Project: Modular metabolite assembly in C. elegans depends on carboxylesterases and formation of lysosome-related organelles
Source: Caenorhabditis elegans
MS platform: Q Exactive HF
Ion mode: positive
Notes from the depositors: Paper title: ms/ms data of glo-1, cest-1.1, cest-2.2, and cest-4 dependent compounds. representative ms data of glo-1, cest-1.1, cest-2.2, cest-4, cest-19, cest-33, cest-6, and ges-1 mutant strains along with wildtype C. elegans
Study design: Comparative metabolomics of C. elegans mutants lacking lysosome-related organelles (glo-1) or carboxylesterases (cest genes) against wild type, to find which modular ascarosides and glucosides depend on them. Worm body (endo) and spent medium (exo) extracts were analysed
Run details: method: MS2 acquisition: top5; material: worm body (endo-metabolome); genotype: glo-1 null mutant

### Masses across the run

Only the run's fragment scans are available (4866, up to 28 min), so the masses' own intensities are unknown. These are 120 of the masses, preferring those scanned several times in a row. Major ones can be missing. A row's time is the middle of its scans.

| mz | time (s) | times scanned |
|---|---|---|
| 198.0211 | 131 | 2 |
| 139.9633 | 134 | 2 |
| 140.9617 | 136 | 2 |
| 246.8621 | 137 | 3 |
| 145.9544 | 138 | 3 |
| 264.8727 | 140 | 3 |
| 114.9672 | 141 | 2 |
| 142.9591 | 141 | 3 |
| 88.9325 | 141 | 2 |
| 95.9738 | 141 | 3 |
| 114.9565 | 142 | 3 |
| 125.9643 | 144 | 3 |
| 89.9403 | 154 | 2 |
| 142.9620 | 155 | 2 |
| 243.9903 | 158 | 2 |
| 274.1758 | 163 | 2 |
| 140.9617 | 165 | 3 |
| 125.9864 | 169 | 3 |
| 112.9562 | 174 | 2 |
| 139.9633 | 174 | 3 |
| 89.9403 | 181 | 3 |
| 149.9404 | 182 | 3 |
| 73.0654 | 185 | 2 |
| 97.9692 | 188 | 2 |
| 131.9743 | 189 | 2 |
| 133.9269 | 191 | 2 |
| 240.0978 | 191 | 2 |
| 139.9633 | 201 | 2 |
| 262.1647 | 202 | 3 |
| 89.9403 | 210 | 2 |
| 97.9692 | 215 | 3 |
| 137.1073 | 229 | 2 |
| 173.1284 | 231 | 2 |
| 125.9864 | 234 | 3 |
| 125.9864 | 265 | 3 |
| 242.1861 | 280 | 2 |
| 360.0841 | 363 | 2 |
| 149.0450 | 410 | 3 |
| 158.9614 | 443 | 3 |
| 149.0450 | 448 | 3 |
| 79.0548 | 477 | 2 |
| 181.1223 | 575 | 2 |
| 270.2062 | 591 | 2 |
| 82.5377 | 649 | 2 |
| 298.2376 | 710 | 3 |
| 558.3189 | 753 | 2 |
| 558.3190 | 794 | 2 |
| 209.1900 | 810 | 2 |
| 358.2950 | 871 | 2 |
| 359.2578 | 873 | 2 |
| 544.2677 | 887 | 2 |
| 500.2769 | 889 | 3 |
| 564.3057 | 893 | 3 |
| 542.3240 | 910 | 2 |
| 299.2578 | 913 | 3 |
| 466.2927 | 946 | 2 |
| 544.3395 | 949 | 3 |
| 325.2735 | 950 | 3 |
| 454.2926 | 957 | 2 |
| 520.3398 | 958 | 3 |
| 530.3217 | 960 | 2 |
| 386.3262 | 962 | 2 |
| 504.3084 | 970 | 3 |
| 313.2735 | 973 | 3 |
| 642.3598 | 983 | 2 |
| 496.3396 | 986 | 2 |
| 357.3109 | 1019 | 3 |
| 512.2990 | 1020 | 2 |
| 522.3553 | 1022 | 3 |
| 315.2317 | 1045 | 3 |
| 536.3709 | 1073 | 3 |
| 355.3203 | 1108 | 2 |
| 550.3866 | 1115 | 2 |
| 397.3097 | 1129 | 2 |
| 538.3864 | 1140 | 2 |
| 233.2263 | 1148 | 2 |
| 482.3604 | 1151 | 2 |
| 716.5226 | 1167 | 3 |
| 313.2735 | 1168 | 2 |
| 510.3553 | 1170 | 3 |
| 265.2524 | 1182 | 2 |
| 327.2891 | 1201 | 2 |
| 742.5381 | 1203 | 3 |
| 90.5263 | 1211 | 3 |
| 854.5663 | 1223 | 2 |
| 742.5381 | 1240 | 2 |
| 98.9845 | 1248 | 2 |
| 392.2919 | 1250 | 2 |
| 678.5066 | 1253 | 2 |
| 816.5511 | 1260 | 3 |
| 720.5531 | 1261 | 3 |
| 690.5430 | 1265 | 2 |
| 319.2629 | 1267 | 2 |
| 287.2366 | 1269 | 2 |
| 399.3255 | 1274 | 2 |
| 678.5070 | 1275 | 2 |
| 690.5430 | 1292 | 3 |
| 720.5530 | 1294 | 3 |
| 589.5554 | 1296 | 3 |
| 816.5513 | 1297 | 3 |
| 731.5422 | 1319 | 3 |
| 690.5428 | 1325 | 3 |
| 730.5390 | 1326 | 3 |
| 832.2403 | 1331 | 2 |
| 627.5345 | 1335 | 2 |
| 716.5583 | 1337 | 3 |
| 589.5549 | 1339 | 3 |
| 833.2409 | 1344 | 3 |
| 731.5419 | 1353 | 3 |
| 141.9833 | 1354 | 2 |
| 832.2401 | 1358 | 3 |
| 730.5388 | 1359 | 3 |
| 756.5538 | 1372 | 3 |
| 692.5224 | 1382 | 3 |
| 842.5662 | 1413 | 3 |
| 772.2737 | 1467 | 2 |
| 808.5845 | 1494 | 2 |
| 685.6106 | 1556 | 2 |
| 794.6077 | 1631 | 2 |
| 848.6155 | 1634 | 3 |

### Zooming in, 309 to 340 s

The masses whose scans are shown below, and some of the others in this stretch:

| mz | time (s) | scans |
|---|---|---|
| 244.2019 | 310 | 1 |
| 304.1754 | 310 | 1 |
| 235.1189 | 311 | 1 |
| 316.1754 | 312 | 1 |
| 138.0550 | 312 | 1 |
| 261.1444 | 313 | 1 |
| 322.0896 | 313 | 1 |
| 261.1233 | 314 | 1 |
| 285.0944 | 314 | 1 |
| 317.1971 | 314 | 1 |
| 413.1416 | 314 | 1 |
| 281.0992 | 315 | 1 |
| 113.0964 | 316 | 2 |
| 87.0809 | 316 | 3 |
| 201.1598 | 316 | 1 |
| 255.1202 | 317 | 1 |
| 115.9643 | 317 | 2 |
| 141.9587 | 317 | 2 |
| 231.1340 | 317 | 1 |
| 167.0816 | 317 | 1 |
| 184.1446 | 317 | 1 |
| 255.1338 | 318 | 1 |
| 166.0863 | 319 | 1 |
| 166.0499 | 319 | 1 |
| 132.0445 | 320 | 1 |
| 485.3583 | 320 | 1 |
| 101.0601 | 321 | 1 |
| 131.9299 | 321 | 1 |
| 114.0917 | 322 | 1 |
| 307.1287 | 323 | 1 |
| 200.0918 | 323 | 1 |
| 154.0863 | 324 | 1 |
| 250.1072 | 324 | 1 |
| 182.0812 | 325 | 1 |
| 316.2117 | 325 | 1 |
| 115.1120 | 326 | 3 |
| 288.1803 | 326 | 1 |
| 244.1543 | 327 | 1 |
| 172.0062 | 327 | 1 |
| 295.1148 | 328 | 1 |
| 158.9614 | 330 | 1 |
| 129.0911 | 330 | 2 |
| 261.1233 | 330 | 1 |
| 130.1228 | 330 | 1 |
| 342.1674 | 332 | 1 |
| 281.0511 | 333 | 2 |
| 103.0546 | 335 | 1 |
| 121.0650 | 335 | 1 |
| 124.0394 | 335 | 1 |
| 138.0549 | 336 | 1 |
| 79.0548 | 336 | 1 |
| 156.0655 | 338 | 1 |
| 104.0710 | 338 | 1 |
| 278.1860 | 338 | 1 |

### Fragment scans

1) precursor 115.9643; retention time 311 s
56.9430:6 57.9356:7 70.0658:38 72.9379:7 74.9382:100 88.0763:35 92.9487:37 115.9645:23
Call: Reads as nickel adduct ion (NiC2H4NO+).

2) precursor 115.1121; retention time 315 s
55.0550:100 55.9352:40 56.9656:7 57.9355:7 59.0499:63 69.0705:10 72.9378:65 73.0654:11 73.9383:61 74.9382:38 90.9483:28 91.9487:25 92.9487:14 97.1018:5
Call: Ion C7H15O+, likely [M+H]+ of C7H14O; structure open. Much of the strong signal is not assigned to this ion.

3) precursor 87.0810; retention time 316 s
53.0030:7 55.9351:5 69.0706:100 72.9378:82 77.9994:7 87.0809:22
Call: The ion is C5H11O+.
Candidates for C5H10O [M+H]+, with the chance of each:
18% Cyclopentanol, OC1CCCC1
5% 2-methyl-3-buten-2-ol, C=CC(C)(C)O
5% 2-Methyltetrahydrofuran, CC1CCCO1
3% 3-Methyl-3-buten-2-ol, (R)-, C=C(C)C(C)O
69% other

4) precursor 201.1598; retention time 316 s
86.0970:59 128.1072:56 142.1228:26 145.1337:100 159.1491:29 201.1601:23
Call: [M+H]+ of C10H20N2O2; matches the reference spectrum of CCC(=O)NCCCCCNC(C)=O.

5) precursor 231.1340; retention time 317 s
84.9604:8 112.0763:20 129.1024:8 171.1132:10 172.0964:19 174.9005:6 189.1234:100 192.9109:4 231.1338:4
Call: Assigned ions: 189.1234 C8H17N2O3+, 171.1132 C8H15N2O2+, 129.1024 C6H13N2O+, 112.0763 C6H10NO+. Ion C10H19N2O4+, likely [M+H]+ of C10H18N2O4; structure open. Likely class: Carboxylic acids and derivatives.
Candidates for C10H18N2O4 [M+H]+, with the chance of each:
11% N,N'-Diacetyl-lysine, CC(=O)NCCCCC(NC(C)=O)C(=O)O
7% CC(=O)NCCCCCNC(=O)CC(=O)O (in silico)
82% other

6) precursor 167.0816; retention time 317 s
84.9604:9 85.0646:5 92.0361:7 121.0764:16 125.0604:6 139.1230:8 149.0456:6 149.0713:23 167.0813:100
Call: Peaks explained: 149.0713 C8H9N2O+, 125.0604 C7H9O2+, 121.0764 C7H9N2+. Ion C8H11N2O2+, likely [M+H]+ of C8H10N2O2; structure open.

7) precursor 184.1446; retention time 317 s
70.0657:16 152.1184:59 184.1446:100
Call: Ion C9H18N3O+, likely [M+H]+ of C9H17N3O; structure open.

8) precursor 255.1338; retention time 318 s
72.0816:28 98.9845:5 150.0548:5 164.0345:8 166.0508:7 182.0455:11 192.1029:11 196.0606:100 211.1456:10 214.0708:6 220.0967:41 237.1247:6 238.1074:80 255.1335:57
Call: Fragment formulas: 238.1074 C12H16NO4+, 196.0606 C9H10NO4+. Ion C12H19N2O4+, likely [M+H]+ of C12H18N2O4; structure open.

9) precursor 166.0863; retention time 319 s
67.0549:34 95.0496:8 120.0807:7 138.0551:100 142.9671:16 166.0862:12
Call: The ion is C9H12NO2+.

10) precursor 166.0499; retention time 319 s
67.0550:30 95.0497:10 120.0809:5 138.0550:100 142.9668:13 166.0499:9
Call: Fragments: 138.0550 C7H8NO2+, 95.0497 C6H7O+, 67.0550 C5H7+. The ion is C8H8NO3+.

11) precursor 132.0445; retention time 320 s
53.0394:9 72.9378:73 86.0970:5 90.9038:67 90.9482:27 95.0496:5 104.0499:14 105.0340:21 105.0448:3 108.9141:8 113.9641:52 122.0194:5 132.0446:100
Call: The ion is C8H6NO+. This scan alone may not settle the call. Much of the strong signal is not assigned to this ion.

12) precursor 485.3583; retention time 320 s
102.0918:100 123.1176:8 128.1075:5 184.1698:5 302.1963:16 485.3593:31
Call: Peaks explained: 128.1075 C7H14NO+, 123.1176 C9H15+, 102.0918 C5H12NO+. Likely CC1(C)CC(OC(=O)CCC(=O)OC2CC(C)(C)N(CCO)C(C)(C)C2)CC(C)(C)N1CCO (C26H48N2O6, [M+H]+). Likely class: Piperidines.
Candidates for C26H48N2O6 [M+H]+, with the chance of each:
72% CC1(C)CC(OC(=O)CCC(=O)OC2CC(C)(C)N(CCO)C(C)(C)C2)CC(C)(C)N1CCO
4% CCON1C(C)(C)CC(OC(=O)CCC(=O)OC2CC(C)(C)N(OCC)C(C)(C)C2)CC1(C)C
24% other

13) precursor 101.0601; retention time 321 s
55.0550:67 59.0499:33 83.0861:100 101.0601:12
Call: Ion C5H9O2+, likely [M+H]+ of C5H8O2; structure open.
Candidates for C5H8O2 [M+H]+, with the chance of each:
9% 5-valerolactone, O=C1CCCCO1
8% 4-pentenoic acid, C=CCCC(=O)O
4% Gamma-Valerolactone, CC1CCC(=O)O1
3% CC1COC(=O)C1
76% other

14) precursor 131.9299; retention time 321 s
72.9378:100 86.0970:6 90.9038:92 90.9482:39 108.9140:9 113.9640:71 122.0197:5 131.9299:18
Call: Reads as inorganic or metal-containing ion.

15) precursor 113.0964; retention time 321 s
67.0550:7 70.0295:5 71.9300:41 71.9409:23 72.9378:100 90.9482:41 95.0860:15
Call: Ion formula probably C7H13O+. Much of the strong signal is not assigned to this ion.

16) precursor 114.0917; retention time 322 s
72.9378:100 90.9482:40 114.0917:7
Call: Ion formula probably C6H12NO+. This spectrum alone may not be enough to confirm it. Much of the strong signal is not assigned to this ion.

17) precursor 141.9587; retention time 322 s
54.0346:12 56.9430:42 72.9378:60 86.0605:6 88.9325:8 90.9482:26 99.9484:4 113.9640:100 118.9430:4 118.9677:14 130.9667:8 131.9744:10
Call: Reads as inorganic or metal-containing ion.

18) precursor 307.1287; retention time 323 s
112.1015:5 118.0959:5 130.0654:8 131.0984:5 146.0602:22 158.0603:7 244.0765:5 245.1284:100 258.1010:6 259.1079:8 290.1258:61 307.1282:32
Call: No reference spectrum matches. No formula scored well. By mass alone: 158.0603 C10H8NO+, 146.0602 C9H8NO+, 130.0654 C9H8N+.

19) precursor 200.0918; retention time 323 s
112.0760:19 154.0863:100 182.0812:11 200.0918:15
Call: Assigned product ions: 154.0863 C8H12NO2+, 112.0760 C6H10NO+. Ion C9H14NO4+, likely [M+H]+ of C9H13NO4; structure open.

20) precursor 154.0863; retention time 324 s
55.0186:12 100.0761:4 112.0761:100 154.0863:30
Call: Assigned product ions: 112.0761 C6H10NO+, 100.0761 C5H10NO+, 55.0186 C3H3O+. The ion is C8H12NO2+.

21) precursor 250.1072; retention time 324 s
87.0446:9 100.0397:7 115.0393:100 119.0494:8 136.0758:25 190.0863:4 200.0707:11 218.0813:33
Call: The ion is C13H16NO4+.
Candidates for C13H15NO4 [M+H]+, with the chance of each:
11% COC(=O)CCC(=O)NC=Cc1ccc(O)cc1 (in silico)
89% other

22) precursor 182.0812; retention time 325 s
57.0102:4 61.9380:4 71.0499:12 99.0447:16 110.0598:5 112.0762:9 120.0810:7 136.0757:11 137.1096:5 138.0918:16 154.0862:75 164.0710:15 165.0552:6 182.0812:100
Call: Fragments: 164.0710 C9H10NO2+, 154.0862 C8H12NO2+, 138.0918 C8H12NO+, 136.0757 C8H10NO+, 99.0447 C5H7O2+, 71.0499 C4H7O+. The ion is C9H12NO3+.
Candidates, with the chance of each:
18% 4-oxo-N-(2-oxooxolan-3-yl)pentanamide, CC(=O)CCC(=O)NC1CCOC1=O as [M+H-H2O]+
6% C=C1COC(=O)C2CCCN2C1=O as [M+H]+
4% 3-hydroxy-2-(pent-4-ynoylamino)butanoic acid, C#CCCC(=O)NC(C(=O)O)C(C)O as [M+H-H2O]+
72% other

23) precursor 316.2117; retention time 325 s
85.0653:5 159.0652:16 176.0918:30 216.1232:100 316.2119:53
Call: [M+H]+ of C16H29NO5; a weak lead is COC(=O)CCC(=O)OCCN1C(C)(C)CC(O)CC1(C)C or something close to it.
Candidates for C16H29NO5 [M+H]+, with the chance of each:
46% COC(=O)CCC(=O)OCCN1C(C)(C)CC(O)CC1(C)C
6% C=C(CC(=O)OC)OOCCN1C(C)(C)CC(O)CC1(C)C
3% COC(=O)CCC(=O)OCCN1C(C)(C)CCC(O)C1(C)C
45% other

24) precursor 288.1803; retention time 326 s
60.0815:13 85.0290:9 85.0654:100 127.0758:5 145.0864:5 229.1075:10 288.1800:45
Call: Assigned ions: 229.1075 C11H17O5+, 85.0654 C5H9O+, 60.0815 C3H10N+. Ion C14H26NO5+, likely [M+H]+ of C14H25NO5; structure open.

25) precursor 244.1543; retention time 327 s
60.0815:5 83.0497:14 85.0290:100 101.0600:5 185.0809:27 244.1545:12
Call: CAR 5:1, C12H22NO4, [M]+ (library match). (acylcarnitine)

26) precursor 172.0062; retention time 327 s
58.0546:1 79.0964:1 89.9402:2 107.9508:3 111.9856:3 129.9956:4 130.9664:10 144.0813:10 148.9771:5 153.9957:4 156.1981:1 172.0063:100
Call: Ion formula probably C6H6NO3S+. This spectrum alone may not be enough to confirm it.

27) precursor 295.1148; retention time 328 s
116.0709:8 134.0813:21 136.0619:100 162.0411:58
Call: Ion C11H15N6O4+, likely [M+H]+ of C11H14N6O4; structure open.
Candidates for C11H14N6O4 [M+H]+, with the chance of each:
21% COC(=O)C(NC(=O)Nc1ncnc2nc[nH]c12)C(C)O (in silico)
79% other

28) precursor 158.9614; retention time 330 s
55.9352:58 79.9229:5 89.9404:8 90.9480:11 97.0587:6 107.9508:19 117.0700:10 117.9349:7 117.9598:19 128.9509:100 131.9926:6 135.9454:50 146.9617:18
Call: Reads as salt cluster ion.

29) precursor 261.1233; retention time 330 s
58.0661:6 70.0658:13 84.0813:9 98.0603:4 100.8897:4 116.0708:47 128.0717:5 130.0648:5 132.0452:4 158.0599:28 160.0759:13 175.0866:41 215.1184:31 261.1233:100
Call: Peaks explained: 215.1184 C13H15N2O+, 175.0866 C10H11N2O+, 158.0599 C10H8NO+, 116.0708 C5H10NO2+. Ion C14H17N2O3+, likely [M+H]+ of C14H16N2O3; structure open. Likely class: Carboxylic acids and derivatives.
Candidates for C14H16N2O3 [M+H]+, with the chance of each:
13% CC1(C)NC(C(=O)O)CC12C(O)=Nc1ccccc12 (in silico)
5% CCC1NC(C(=O)O)CC12C(=O)Nc1ccccc12 (in silico)
82% other

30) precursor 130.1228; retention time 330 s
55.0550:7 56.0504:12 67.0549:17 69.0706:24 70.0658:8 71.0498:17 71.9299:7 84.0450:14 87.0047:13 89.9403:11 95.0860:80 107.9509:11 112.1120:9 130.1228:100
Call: The ion is C7H16NO+.

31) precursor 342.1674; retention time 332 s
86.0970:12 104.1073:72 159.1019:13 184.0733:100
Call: A weak lead: LPC 5:0, C13H28NO7P, [M+H]+.

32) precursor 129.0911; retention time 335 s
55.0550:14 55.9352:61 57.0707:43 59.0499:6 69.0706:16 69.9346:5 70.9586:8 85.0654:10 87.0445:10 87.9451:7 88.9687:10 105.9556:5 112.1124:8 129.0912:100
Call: Assigned ions: 69.0706 C5H9+, 57.0707 C4H9+, 55.0550 C4H7+. Ion C7H13O2+, likely [M+H]+ of C7H12O2; structure open.
Candidates, with the chance of each:
8% 2,3-heptanedione, CCCCC(=O)C(C)=O as [M+H]+
8% 5-Methylhexane-2,3-dione, CC(=O)C(=O)CC(C)C as [M+H]+
4% 5-methyl-3-oxohexanal, CC(C)CC(=O)CC=O as [M+H]+
4% n-Butyl lactate, CCCCOC(=O)C(C)O as [M+H-H2O]+
76% other

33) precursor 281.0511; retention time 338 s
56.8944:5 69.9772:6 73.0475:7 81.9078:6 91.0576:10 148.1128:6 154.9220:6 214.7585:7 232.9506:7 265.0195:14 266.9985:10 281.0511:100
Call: Reads as siloxane background ion. This scan alone may not settle the call.

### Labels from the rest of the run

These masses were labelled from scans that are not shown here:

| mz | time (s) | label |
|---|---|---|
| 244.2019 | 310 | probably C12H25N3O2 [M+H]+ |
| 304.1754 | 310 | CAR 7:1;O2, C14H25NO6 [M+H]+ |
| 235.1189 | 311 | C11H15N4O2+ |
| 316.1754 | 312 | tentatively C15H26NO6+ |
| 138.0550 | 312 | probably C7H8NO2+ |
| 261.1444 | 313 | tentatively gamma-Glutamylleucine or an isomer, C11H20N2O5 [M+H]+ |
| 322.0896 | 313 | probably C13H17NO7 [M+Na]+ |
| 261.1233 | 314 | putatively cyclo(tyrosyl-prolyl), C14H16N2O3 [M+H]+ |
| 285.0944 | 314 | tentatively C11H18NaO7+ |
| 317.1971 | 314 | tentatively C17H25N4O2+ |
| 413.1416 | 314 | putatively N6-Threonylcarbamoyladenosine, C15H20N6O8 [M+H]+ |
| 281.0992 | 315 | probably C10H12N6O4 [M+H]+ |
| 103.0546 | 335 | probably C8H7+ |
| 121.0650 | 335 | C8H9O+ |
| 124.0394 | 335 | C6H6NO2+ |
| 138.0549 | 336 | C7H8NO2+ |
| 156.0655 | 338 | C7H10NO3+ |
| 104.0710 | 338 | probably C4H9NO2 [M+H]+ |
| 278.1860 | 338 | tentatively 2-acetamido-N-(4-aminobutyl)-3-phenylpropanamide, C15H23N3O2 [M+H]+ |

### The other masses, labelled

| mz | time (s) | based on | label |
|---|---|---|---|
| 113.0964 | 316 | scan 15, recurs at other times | tentatively C7H13O+ (the spectrum may be mixed) (perhaps background, or a peak's tail) |
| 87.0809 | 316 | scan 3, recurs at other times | C5H11O+ (perhaps background, or a peak's tail) |
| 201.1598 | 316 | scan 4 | putatively CCC(=O)NCCCCCNC(C)=O, C10H20N2O2 [M+H]+ |
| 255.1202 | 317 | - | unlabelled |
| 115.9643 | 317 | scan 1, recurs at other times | probably a nickel adduct ion (perhaps background, or a peak's tail) |
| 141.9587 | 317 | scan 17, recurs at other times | probably an inorganic or metal-containing ion (perhaps background, or a peak's tail) |
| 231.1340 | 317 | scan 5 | probably C10H18N2O4 [M+H]+ |
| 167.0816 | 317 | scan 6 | probably C8H10N2O2 [M+H]+ |
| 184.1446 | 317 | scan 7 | probably C9H17N3O [M+H]+ |
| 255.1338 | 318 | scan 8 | probably C12H18N2O4 [M+H]+ |
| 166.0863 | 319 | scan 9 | C9H12NO2+ |
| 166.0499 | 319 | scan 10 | C8H8NO3+ |
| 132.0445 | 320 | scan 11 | probably C8H6NO+ (the spectrum may be mixed) |
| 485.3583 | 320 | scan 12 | likely CC1(C)CC(OC(=O)CCC(=O)OC2CC(C)(C)N(CCO)C(C)(C)C2)CC(C)(C)N1CCO, C26H48N2O6 [M+H]+, usually a lab contaminant |
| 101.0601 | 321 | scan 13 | probably C5H8O2 [M+H]+ |
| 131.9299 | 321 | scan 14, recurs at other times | probably an inorganic or metal-containing ion (perhaps background, or a peak's tail) |
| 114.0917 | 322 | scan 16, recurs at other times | tentatively C6H12NO+ (the spectrum may be mixed) (perhaps background, or a peak's tail) |
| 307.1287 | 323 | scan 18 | unlabelled |
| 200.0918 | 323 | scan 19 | probably C9H13NO4 [M+H]+ |
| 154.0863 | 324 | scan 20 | C8H12NO2+ |
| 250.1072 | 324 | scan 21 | C13H16NO4+ |
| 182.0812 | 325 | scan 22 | C9H12NO3+ |
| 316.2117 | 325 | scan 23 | tentatively COC(=O)CCC(=O)OCCN1C(C)(C)CC(O)CC1(C)C or an isomer, C16H29NO5 [M+H]+, usually a lab contaminant |
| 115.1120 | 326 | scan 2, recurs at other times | probably C7H14O [M+H]+ (the spectrum may be mixed) (perhaps background, or a peak's tail) |
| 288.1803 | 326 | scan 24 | probably C14H25NO5 [M+H]+ |
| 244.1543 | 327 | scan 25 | putatively CAR 5:1, C12H22NO4 [M]+ |
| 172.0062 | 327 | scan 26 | tentatively C6H6NO3S+ |
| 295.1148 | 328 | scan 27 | probably C11H14N6O4 [M+H]+ |
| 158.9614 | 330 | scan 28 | probably a salt cluster ion |
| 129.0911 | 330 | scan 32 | probably C7H12O2 [M+H]+ |
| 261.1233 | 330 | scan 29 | probably C14H16N2O3 [M+H]+ |
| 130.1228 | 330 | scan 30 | C7H16NO+ |
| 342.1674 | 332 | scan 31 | tentatively LPC 5:0, C13H28NO7P [M+H]+, often an added standard |
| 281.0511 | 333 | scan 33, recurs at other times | probably a siloxane background ion (perhaps background, or a peak's tail) |
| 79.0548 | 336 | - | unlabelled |